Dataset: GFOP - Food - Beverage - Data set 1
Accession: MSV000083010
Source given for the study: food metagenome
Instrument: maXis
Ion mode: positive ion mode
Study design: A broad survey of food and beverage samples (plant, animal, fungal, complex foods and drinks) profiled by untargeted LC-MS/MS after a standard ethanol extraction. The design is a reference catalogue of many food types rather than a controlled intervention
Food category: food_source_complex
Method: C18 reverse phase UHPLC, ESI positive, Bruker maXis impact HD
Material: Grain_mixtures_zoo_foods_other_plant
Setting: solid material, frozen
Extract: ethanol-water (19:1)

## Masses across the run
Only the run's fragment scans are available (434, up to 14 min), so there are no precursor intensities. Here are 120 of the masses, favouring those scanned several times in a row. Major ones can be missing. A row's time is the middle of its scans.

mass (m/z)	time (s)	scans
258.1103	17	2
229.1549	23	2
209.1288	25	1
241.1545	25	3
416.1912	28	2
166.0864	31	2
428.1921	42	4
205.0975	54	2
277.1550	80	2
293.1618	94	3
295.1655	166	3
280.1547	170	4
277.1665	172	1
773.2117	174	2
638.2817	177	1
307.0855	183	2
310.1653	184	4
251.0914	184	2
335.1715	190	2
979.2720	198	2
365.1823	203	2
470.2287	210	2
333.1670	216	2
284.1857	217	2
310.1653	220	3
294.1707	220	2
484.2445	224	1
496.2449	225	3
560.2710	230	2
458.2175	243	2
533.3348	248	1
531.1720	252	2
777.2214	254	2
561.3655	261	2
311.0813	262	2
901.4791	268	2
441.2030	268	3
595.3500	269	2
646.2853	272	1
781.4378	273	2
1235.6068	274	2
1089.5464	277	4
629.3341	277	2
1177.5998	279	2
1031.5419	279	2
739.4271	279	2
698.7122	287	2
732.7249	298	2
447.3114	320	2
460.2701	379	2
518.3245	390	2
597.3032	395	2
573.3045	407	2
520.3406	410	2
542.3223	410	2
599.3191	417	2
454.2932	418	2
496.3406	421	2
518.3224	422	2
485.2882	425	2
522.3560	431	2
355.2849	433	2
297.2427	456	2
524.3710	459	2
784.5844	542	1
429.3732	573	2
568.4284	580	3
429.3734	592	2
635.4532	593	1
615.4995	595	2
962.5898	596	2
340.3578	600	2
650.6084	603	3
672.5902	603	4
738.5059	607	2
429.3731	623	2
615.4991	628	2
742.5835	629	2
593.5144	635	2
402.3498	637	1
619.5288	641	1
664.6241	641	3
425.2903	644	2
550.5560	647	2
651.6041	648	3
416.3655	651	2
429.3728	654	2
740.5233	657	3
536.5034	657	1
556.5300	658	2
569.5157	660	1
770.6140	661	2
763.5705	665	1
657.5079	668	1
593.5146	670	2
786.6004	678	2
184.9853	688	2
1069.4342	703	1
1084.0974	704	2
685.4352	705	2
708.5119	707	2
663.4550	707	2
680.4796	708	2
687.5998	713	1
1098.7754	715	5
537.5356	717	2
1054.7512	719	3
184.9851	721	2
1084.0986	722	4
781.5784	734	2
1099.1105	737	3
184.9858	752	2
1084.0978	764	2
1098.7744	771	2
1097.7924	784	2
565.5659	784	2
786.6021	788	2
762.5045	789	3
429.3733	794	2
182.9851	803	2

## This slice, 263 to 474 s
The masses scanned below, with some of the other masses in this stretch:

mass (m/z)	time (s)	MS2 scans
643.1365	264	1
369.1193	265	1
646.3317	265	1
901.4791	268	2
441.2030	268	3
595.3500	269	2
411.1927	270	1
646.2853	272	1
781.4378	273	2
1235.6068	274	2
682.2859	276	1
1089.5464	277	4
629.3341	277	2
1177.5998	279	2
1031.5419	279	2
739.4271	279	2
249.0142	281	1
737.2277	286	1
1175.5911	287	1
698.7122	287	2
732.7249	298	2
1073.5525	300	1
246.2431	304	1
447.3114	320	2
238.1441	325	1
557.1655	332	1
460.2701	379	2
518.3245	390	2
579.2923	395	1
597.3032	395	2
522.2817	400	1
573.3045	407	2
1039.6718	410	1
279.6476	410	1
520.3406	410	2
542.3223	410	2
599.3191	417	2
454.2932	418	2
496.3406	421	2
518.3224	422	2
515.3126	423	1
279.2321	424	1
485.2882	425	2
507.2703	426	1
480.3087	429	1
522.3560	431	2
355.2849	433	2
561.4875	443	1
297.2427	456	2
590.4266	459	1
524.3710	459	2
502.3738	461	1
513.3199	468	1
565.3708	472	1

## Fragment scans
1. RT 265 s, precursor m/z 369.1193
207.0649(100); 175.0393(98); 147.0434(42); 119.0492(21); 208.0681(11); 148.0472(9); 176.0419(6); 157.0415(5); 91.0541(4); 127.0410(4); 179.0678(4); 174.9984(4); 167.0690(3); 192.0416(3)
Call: Ion formula C17H21O9+; adduct and structure open. Estimated probability 1.00. Likely class: Cinnamic acids and derivatives.
Fragment ions: 91.0541 C7H7+ | 119.0492 C8H7O+ | 147.0434 C9H7O2+ | 175.0393 C10H7O3+ loss of C7H14O6 | 207.0649 C11H11O4+ loss of C6H10O5

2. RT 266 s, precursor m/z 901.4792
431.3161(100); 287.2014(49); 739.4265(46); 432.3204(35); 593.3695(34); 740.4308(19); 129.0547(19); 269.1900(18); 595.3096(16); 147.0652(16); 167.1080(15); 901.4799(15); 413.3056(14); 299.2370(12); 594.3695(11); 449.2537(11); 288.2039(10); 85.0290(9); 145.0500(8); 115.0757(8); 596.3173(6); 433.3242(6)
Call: Ion formula C45H73O18+; adduct and structure open. Estimated probability 0.91. Likely class: Steroids and steroid derivatives.
Fragment ions: 85.0290 C4H5O2+ | 115.0757 C6H11O2+ | 129.0547 C6H9O3+ | 145.0500 C6H9O4+ | 147.0652 C6H11O4+ | 269.1900 C19H25O+ | 287.2014 C19H27O2+ | 299.2370 C21H31O+ | 413.3056 C27H41O3+ | 431.3161 C27H43O4+ | 449.2537 C25H37O7+ | 593.3695 C33H53O9+ | 595.3096 C31H47O11+ | 739.4265 C39H63O13+ loss of C6H10O5 | 901.4799 C45H73O18+ (precursor)

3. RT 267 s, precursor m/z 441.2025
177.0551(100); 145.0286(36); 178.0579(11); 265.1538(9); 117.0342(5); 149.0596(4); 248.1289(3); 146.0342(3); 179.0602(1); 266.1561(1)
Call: Level 2: Diferuloyl putrescine | C24H28N2O6 | [M+H]+ | COc1cc(C=CC(=O)NCCCCNC(=O)C=Cc2ccc(O)c(OC)c2)ccc1O. Belongs to Benzenoids > Phenols.
Fragment ions: 117.0342 C8H5O+ | 145.0286 C9H5O2+ | 149.0596 C9H9O2+ (*C=Cc1ccc(O)c(OC)c1) | 177.0551 C10H9O3+ feruloyl acylium | 248.1289 C14H18NO3+ (*CCCCNC(=O)C=Cc1ccc(O)c(OC)c1)

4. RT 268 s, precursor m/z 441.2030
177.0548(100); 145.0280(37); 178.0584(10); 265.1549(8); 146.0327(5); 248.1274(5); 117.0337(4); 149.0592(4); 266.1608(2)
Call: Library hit: Diferuloyl putrescine; C24H28N2O6; [M+H]+; COc1cc(C=CC(=O)NCCCCNC(=O)C=Cc2ccc(O)c(OC)c2)ccc1O. Class: Benzenoids / Phenols.
Fragment ions: 117.0337 C8H5O+ | 145.0280 C9H5O2+ | 149.0592 C9H9O2+ (*C=Cc1ccc(O)c(OC)c1) | 177.0548 C10H9O3+ feruloyl acylium | 265.1549 C14H21N2O3+ (*NCCCCNC(=O)C=Cc1ccc(O)c(OC)c1)

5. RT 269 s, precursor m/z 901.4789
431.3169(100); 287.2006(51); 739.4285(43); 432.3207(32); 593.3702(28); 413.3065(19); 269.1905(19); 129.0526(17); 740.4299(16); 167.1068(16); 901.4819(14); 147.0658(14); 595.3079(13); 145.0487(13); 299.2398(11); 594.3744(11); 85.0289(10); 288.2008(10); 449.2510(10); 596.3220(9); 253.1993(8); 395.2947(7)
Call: Ion formula C45H73O18+; adduct and structure open. Estimated probability 0.91. Likely class: Steroids and steroid derivatives.
Fragment ions: 85.0289 C4H5O2+ | 147.0658 C6H11O4+ | 167.1068 C10H15O2+ | 269.1905 C19H25O+ | 287.2006 C19H27O2+ | 395.2947 C27H39O2+ | 413.3065 C27H41O3+ | 431.3169 C27H43O4+ | 593.3702 C33H53O9+ | 739.4285 C39H63O13+ loss of C6H10O5 | 901.4819 C45H73O18+ (precursor)

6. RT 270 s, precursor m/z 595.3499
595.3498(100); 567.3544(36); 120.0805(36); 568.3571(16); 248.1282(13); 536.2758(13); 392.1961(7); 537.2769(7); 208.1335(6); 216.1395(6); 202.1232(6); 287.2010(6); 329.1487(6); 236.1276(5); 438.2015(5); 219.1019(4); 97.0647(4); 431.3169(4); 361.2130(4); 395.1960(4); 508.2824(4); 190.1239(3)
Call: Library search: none. No formula scored well. Neutral losses: CO to 567.3544, C3H9N to 536.2758. Small ions: 120.0805 C8H10N+, 97.0647 C6H9O+. Commonly read as 120.0805 (phenylalanine immonium), though other structures fit.

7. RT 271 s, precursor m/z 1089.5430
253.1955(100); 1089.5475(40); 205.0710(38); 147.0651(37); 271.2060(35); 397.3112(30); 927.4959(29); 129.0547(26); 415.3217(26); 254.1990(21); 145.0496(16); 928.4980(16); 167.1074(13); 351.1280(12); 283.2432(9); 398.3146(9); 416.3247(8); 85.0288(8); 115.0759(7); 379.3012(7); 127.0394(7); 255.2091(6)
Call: [M+H-H2O]+ of C53H86O24; a weak lead is CC(=O)OCC1OC(OC2C(O)C(CO)OC(OC3CCC4(C)C(=CCC5C4CCC4(C)C5CC5OC(O)(CCC(C)COC6OC(C)C(O)C(O)C6O)C(C)C54)C3)C2O)C(O)C(OC2OC(CO)C(O)C(O)C2O)C1O or something close to it. Estimated probability 0.51. Likely class: Steroids and steroid derivatives.
Fragment ions: 85.0288 C4H5O2+ | 115.0759 C6H11O2+ | 127.0394 C6H7O3+ | 129.0547 C6H9O3+ | 145.0496 C6H9O4+ | 147.0651 C6H11O4+ | 167.1074 C10H15O2+ | 205.0710 C8H13O6+ | 253.1955 C19H25+ | 271.2060 C19H27O+ | 283.2432 C21H31+ | 351.1280 C14H23O10+ | 379.3012 C27H39O+ | 397.3112 C27H41O2+ | 415.3217 C27H43O3+ | 927.4959 C47H75O18+ loss of C6H10O5 | 1089.5475 C53H85O23+ (precursor)

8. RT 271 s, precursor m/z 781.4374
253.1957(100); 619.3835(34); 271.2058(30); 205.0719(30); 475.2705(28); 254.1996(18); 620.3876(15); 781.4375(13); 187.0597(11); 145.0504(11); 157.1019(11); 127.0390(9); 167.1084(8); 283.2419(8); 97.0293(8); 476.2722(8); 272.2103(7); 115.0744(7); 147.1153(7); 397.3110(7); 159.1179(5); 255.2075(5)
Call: C41H65O14+; most likely C41H64O14 as [M+H]+. No structure assigned. Estimated probability 0.76.
Fragment ions: 97.0293 C5H5O2+ | 127.0390 C6H7O3+ | 145.0504 C6H9O4+ | 157.1019 C12H13+ | 159.1179 C12H15+ | 187.0597 C8H11O5+ | 253.1957 C19H25+ | 271.2058 C19H27O+ | 283.2419 C21H31+ | 397.3110 C27H41O2+ | 475.2705 C27H39O7+ | 619.3835 C35H55O9+ loss of C6H10O5 | 781.4375 C41H65O14+ (precursor)

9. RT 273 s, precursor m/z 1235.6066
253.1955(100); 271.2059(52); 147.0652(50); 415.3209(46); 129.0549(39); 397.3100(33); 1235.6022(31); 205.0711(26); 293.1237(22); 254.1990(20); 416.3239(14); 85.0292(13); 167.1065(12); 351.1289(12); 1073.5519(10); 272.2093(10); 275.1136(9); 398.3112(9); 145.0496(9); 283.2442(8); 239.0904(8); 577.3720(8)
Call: Ion formula C59H95O27+; adduct and structure open. Estimated probability 0.97. Likely class: Steroids and steroid derivatives.
Fragment ions: 85.0292 C4H5O2+ | 129.0549 C6H9O3+ | 145.0496 C6H9O4+ | 147.0652 C6H11O4+ | 167.1065 C10H15O2+ | 205.0711 C8H13O6+ | 253.1955 C19H25+ | 271.2059 C19H27O+ | 275.1136 C12H19O7+ | 293.1237 C12H21O8+ | 351.1289 C14H23O10+ | 397.3100 C27H41O2+ | 415.3209 C27H43O3+ | 1073.5519 C53H85O22+ loss of C6H10O5 | 1235.6022 C59H95O27+ (precursor)

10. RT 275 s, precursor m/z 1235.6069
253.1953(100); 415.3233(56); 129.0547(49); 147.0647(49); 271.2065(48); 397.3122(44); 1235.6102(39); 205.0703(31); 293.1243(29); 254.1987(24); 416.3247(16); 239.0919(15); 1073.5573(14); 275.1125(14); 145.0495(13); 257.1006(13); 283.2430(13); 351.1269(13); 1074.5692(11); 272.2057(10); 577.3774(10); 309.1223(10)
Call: Ion formula C59H95O27+; adduct and structure open. Estimated probability 0.97. Likely class: Steroids and steroid derivatives.
Fragment ions: 129.0547 C6H9O3+ | 145.0495 C6H9O4+ | 147.0647 C6H11O4+ | 205.0703 C8H13O6+ | 239.0919 C12H15O5+ | 253.1953 C19H25+ | 271.2065 C19H27O+ | 275.1125 C12H19O7+ | 283.2430 C21H31+ | 293.1243 C12H21O8+ | 397.3122 C27H41O2+ | 1235.6102 C59H95O27+ (precursor)

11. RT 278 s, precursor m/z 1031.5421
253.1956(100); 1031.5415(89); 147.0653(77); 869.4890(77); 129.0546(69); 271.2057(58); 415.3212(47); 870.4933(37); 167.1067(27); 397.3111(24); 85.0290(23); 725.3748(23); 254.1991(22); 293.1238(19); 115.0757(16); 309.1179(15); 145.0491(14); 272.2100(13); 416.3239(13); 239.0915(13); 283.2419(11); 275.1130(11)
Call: Ion formula C51H83O21+; adduct and structure open. Estimated probability 1.00. Likely class: Steroids and steroid derivatives.
Fragment ions: 85.0290 C4H5O2+ | 115.0757 C6H11O2+ | 129.0546 C6H9O3+ | 145.0491 C6H9O4+ | 147.0653 C6H11O4+ | 167.1067 C10H15O2+ | 239.0915 C12H15O5+ | 253.1956 C19H25+ | 271.2057 C19H27O+ | 275.1130 C12H19O7+ | 283.2419 C21H31+ | 293.1238 C12H21O8+ | 309.1179 C12H21O9+ | 397.3111 C27H41O2+ | 415.3212 C27H43O3+ | 725.3748 C37H57O14+ | 869.4890 C45H73O16+ loss of C6H10O5 | 1031.5415 C51H83O21+ (precursor)

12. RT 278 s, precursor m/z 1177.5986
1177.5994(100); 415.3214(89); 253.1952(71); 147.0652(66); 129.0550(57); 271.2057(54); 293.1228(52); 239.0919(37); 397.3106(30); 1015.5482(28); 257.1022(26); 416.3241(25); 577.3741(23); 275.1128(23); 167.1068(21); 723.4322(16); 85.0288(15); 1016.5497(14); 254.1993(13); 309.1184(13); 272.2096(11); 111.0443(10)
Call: Ion formula C57H93O25+; adduct and structure open. Estimated probability 0.99. Likely class: Steroids and steroid derivatives.
Fragment ions: 85.0288 C4H5O2+ | 111.0443 C6H7O2+ | 129.0550 C6H9O3+ | 147.0652 C6H11O4+ | 167.1068 C10H15O2+ | 239.0919 C12H15O5+ | 253.1952 C19H25+ | 257.1022 C12H17O6+ | 271.2057 C19H27O+ | 275.1128 C12H19O7+ | 293.1228 C12H21O8+ | 309.1184 C12H21O9+ | 397.3106 C27H41O2+ | 415.3214 C27H43O3+ | 723.4322 C39H63O12+ | 1015.5482 C51H83O20+ loss of C6H10O5 | 1177.5994 C57H93O25+ (precursor)

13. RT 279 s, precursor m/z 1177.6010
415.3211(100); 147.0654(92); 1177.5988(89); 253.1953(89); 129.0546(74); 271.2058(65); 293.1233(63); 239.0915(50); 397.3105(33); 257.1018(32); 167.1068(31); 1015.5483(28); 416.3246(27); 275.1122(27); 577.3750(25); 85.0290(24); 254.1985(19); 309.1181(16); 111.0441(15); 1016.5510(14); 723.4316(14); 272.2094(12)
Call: Ion formula C57H93O25+; adduct and structure open. Estimated probability 0.99. Likely class: Steroids and steroid derivatives.
Fragment ions: 85.0290 C4H5O2+ | 111.0441 C6H7O2+ | 129.0546 C6H9O3+ | 147.0654 C6H11O4+ | 167.1068 C10H15O2+ | 239.0915 C12H15O5+ | 253.1953 C19H25+ | 257.1018 C12H17O6+ | 271.2058 C19H27O+ | 275.1122 C12H19O7+ | 293.1233 C12H21O8+ | 309.1181 C12H21O9+ | 397.3105 C27H41O2+ | 415.3211 C27H43O3+ | 723.4316 C39H63O12+ | 1015.5483 C51H83O20+ loss of C6H10O5 | 1177.5988 C57H93O25+ (precursor)

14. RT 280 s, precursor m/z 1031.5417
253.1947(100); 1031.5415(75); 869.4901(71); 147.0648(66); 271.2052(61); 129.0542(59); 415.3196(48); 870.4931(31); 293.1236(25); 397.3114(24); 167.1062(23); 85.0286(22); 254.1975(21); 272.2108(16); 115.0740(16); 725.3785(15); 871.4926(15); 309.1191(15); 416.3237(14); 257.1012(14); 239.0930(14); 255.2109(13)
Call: Ion formula C51H83O21+; adduct and structure open. Estimated probability 1.00. Likely class: Steroids and steroid derivatives.
Fragment ions: 85.0286 C4H5O2+ | 129.0542 C6H9O3+ | 147.0648 C6H11O4+ | 167.1062 C10H15O2+ | 253.1947 C19H25+ | 255.2109 C19H27+ | 271.2052 C19H27O+ | 293.1236 C12H21O8+ | 309.1191 C12H21O9+ | 397.3114 C27H41O2+ | 415.3196 C27H43O3+ | 725.3785 C30H61O19+ | 869.4901 C45H73O16+ loss of C6H10O5 | 1031.5415 C51H83O21+ (precursor)

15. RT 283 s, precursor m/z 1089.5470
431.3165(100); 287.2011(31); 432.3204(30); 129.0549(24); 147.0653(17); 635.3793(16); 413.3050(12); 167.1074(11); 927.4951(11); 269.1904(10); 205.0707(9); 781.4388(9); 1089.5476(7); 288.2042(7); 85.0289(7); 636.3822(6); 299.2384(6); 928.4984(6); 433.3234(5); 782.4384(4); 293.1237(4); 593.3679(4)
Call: Ion formula C53H85O23+; adduct and structure open. Estimated probability 0.94. Likely class: Steroids and steroid derivatives.
Fragment ions: 85.0289 C4H5O2+ | 129.0549 C6H9O3+ | 147.0653 C6H11O4+ | 167.1074 C10H15O2+ | 205.0707 C8H13O6+ | 269.1904 C19H25O+ | 287.2011 C19H27O2+ | 293.1237 C12H21O8+ | 299.2384 C21H31O+ | 413.3050 C27H41O3+ | 431.3165 C27H43O4+ | 635.3793 C35H55O10+ | 781.4388 C41H65O14+ | 927.4951 C47H75O18+ loss of C6H10O5 | 1089.5476 C53H85O23+ (precursor)

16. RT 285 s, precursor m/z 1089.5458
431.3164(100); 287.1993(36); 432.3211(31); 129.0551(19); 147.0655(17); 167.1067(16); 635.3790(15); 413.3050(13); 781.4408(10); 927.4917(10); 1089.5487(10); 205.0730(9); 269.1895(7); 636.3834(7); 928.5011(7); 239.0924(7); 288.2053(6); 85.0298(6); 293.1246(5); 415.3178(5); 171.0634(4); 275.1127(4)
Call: Ion formula C53H85O23+; adduct and structure open. Estimated probability 0.94. Likely class: Steroids and steroid derivatives.
Fragment ions: 129.0551 C6H9O3+ | 147.0655 C6H11O4+ | 167.1067 C10H15O2+ | 239.0924 C12H15O5+ | 269.1895 C19H25O+ | 275.1127 C12H19O7+ | 293.1246 C12H21O8+ | 413.3050 C27H41O3+ | 431.3164 C27H43O4+ | 635.3790 C35H55O10+ | 1089.5487 C53H85O23+ (precursor)

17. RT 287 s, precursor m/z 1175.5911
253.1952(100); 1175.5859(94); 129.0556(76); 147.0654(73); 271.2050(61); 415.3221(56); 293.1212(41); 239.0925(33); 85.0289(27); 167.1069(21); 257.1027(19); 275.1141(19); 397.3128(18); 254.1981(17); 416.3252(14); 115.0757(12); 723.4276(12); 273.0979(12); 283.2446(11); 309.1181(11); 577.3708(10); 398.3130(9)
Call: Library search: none. No formula scored well. Small ions: 147.0654 C6H11O4+, 115.0757 C6H11O2+, 85.0289 C4H5O2+.

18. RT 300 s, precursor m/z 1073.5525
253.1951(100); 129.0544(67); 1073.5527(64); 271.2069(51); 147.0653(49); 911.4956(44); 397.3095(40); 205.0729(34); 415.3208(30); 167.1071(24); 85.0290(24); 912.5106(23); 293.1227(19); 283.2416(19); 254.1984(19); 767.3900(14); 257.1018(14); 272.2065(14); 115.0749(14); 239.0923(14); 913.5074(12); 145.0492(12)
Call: [M+H-H2O]+ of C53H86O23; a weak lead is CC(=O)OC1C(OC2C(OC3CCC4(C)C(=CCC5C4CCC4(C)C5CC5OC(O)(CCC(C)COC6OC(CO)C(O)C(O)C6O)C(C)C54)C3)OC(CO)C(OC3OC(C)C(O)C(O)C3O)C2O)OC(C)C(O)C1O or something close to it. Estimated probability 0.52. Likely class: Steroids and steroid derivatives.
Fragment ions: 85.0290 C4H5O2+ | 115.0749 C6H11O2+ | 129.0544 C6H9O3+ | 145.0492 C6H9O4+ | 147.0653 C6H11O4+ | 167.1071 C10H15O2+ | 239.0923 C12H15O5+ | 253.1951 C19H25+ | 257.1018 C12H17O6+ | 271.2069 C19H27O+ | 283.2416 C21H31+ | 293.1227 C12H21O8+ | 397.3095 C27H41O2+ | 415.3208 C27H43O3+ | 767.3900 C32H63O20+ | 912.5106 C47H76O17+• | 1073.5527 C53H85O22+ (precursor)

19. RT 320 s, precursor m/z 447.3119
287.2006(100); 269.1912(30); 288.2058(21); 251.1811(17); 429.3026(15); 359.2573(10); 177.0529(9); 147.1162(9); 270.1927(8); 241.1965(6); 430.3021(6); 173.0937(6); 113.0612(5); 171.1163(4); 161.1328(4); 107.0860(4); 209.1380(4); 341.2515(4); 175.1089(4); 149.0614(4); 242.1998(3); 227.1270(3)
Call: C27H43O5+; most likely C27H42O5 as [M+H]+. No structure assigned. Estimated probability 0.83. Likely class: Steroids and steroid derivatives.
Candidates for C27H42O5 [M+H]+, with the chance of each: CC1COC2(CC1O)OC1CC3C4CC(=O)C5CC(O)CCC5(C)C4CCC3(C)C1C2C (in silico): 15% | Cepagenin, CC1COC2(CC1O)OC1CC3C4CC=C5CC(O)CC(O)C5(C)C4CCC3(C)C1C2C: 4% | CC1C2C(CC3C4CC=C5CC(O)CC(O)C5(C)C4CCC32C)OC12CCC(C)(CO)O2: 3% | Karatavegenin C, CC1COC2(CC1O)OC1CC3C4CC=C5CC(O)C(O)CC5(C)C4CCC3(C)C1C2C: 3% | not listed: 75%
Fragment ions: 147.1162 C11H15+ | 161.1328 C12H17+ | 171.1163 C13H15+ | 269.1912 C19H25O+ loss of C8H18O4 | 287.2006 C19H27O2+ loss of C8H16O3 | 359.2573 C23H35O3+ loss of C4H8O2

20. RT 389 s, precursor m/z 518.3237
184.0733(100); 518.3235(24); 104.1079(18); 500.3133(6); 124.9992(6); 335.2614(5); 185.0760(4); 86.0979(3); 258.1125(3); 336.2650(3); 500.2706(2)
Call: lysophosphatidylcholine; LPC 18:3; C26H48NO7P; [M+H]+.
Fragment ions: 104.1079 C5H14NO+ | 124.9992 C2H6O4P+ | 184.0733 C5H15NO4P+ | 500.3133 C26H47NO6P+ loss of H2O | 518.3235 C26H49NO7P+ (precursor)

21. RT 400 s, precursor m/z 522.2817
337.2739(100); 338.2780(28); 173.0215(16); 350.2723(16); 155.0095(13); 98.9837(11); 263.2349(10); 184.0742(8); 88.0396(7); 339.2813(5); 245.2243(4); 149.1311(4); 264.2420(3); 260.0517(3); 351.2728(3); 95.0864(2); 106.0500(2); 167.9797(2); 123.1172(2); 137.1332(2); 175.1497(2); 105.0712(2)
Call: Ion formula C24H45NO9P+; adduct and structure open. Estimated probability 1.00. Likely class: Glycerophospholipids.
Fragment ions: 88.0396 C3H6NO2+ | 98.9837 H4O4P+ | 173.0215 C3H10O6P+ | 184.0742 C5H15NO4P+ | 337.2739 C21H37O3+ loss of C3H8NO6P

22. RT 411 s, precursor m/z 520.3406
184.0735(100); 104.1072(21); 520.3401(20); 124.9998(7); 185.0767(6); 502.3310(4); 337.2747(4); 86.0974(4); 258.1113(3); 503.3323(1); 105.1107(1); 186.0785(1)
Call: Level 3: LPC 18:2 | C26H50NO7P | [M+H]+.
Fragment ions: 86.0974 C5H12N+ | 104.1072 C5H14NO+ | 124.9998 C2H6O4P+ | 184.0735 C5H15NO4P+ | 337.2747 C21H37O3+ loss of C5H14NO4P | 502.3310 C26H49NO6P+ loss of H2O | 520.3401 C26H51NO7P+ (precursor)

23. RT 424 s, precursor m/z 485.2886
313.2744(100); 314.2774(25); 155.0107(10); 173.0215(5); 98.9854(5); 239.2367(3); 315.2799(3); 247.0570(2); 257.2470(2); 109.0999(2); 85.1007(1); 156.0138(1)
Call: [M+H]+ of LPG 16:0, C22H45O9P; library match, given at the level the spectrum supports. The spectrum gives chain length, not branching or attachment site. Belongs to lysophosphatidylglycerol.
Fragment ions: 155.0107 C3H8O5P+ | 173.0215 C3H10O6P+ | 239.2367 C16H31O+ | 257.2470 C16H33O2+ | 313.2744 C19H37O3+ loss of C3H9O6P

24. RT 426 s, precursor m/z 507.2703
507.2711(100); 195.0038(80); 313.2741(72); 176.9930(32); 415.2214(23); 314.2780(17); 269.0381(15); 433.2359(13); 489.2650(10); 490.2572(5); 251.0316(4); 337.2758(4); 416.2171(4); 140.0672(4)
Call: Comes out with scan 23, and together they fit one molecule, C22H45O9P, as [M+H]+ there and [M+Na]+ here. Lipid LPG 16:0 (C22H45O9P, [M+Na]+); chains and positions are not fixed. Estimated probability 0.91.
Fragment ions: 176.9930 C3H7NaO5P+ | 195.0038 C3H9NaO6P+ | 313.2741 C19H37O3+ loss of C3H8NaO6P | 415.2214 C19H37NaO6P+ loss of C3H8O3 | 433.2359 C21H38O7P+ | 507.2711 C22H45NaO9P+ (precursor)

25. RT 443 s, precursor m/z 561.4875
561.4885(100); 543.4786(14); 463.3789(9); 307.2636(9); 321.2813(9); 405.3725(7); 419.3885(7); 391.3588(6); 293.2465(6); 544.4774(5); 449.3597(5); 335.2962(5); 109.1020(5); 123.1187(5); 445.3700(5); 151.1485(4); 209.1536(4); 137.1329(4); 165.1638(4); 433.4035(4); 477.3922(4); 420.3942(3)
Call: Best ion formula, uncertain: C36H65O4+. Estimated probability 0.72.
Fragment ions: 109.1020 C8H13+ | 137.1329 C10H17+ | 151.1485 C11H19+ | 165.1638 C12H21+ | 209.1536 C13H21O2+ | 307.2636 C20H35O2+ | 335.2962 C22H39O2+ | 391.3588 C26H47O2+ loss of C10H18O2 | 405.3725 C27H49O2+ loss of C9H16O2 | 419.3885 C28H51O2+ loss of C8H14O2 | 433.4035 C29H53O2+ loss of C7H12O2 | 445.3700 C29H49O3+ loss of C7H16O | 463.3789 C29H51O4+ loss of C7H14 | 543.4786 C36H63O3+ loss of H2O | 561.4885 C36H65O4+ (precursor)

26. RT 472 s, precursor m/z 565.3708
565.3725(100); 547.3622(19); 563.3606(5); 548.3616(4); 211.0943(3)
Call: Ion formula C30H54NaO8+; adduct and structure open. Estimated probability 0.95.
Fragment ions: 211.0943 C9H16NaO4+ | 547.3622 C30H52NaO7+ loss of H2O | 565.3725 C30H54NaO8+ (precursor)

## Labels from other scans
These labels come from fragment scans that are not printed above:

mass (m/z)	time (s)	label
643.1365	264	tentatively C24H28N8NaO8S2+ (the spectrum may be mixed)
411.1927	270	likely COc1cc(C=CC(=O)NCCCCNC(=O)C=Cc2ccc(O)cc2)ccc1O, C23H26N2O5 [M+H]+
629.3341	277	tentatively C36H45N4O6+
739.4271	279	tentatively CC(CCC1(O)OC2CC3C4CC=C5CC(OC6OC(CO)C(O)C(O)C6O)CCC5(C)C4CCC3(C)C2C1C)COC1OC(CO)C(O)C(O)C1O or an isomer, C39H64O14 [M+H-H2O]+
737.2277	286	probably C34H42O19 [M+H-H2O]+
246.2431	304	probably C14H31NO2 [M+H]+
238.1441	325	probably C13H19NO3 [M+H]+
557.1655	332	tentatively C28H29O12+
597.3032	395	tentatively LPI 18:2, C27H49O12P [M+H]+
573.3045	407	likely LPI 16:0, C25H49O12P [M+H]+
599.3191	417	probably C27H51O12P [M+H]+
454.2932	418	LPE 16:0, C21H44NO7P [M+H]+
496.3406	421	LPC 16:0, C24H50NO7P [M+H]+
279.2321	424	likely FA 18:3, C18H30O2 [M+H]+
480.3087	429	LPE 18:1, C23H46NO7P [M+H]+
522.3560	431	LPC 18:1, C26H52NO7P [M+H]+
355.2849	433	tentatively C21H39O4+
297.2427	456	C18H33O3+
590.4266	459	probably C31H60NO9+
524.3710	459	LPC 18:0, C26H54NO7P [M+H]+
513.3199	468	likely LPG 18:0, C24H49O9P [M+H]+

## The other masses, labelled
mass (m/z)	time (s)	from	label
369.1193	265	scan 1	C17H21O9+
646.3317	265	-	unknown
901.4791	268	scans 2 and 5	C45H73O18+
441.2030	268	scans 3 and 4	putatively Diferuloyl putrescine, C24H28N2O6 [M+H]+
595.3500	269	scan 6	unknown
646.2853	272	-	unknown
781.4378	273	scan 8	probably C41H64O14 [M+H]+
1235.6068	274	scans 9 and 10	C59H95O27+
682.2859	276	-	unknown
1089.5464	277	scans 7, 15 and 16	tentatively CC(=O)OCC1OC(OC2C(O)C(CO)OC(OC3CCC4(C)C(=CCC5C4CCC4(C)C5CC5OC(O)(CCC(C)COC6OC(C)C(O)C(O)C6O)C(C)C54)C3)C2O)C(O)C(OC2OC(CO)C(O)C(O)C2O)C1O or an isomer, C53H86O24 [M+H-H2O]+
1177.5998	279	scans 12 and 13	C57H93O25+
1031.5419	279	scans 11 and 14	C51H83O21+
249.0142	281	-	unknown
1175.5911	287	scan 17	unknown
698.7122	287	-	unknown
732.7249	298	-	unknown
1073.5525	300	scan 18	tentatively CC(=O)OC1C(OC2C(OC3CCC4(C)C(=CCC5C4CCC4(C)C5CC5OC(O)(CCC(C)COC6OC(CO)C(O)C(O)C6O)C(C)C54)C3)OC(CO)C(OC3OC(C)C(O)C(O)C3O)C2O)OC(C)C(O)C1O or an isomer, C53H86O23 [M+H-H2O]+
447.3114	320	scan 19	probably C27H42O5 [M+H]+
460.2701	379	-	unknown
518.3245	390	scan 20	LPC 18:3, C26H48NO7P [M+H]+
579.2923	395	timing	probably [M+H-H2O]+ of the molecule that gives 597.3032 (tentatively LPI 18:2)
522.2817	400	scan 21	C24H45NO9P+
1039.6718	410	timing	probably [2M+H]+ of the molecule that gives 520.3406 (LPC 18:2)
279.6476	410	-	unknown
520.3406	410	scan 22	LPC 18:2, C26H50NO7P [M+H]+
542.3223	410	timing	probably [M+Na]+ of the molecule that gives 520.3406 (LPC 18:2)
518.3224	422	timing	probably [M+Na]+ of the molecule that gives 496.3406 (LPC 16:0)
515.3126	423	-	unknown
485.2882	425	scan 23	putatively LPG 16:0, C22H45O9P [M+H]+
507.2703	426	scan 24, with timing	probably [M+Na]+ of the molecule that gives 485.2882 (putatively LPG 16:0)
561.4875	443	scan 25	tentatively C36H65O4+
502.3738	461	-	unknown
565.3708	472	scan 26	C30H54NaO8+

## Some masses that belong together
- At 395 s, 2 masses probably come from one molecule, tentatively LPI 18:2 (C27H49O12P): 597.3032 [M+H]+ and 579.2923 [M+H-H2O]+.
- At 410 s, 3 masses probably come from one molecule, LPC 18:2 (C26H50NO7P): 520.3406 [M+H]+, 542.3223 [M+Na]+ and 1039.6718 [2M+H]+.
- At 421 s, 2 masses probably come from one molecule, LPC 16:0 (C24H50NO7P): 496.3406 [M+H]+ and 518.3224 [M+Na]+.
- At 425 s, 2 masses probably come from one molecule, putatively LPG 16:0 (C22H45O9P): 485.2882 [M+H]+ and 507.2703 [M+Na]+.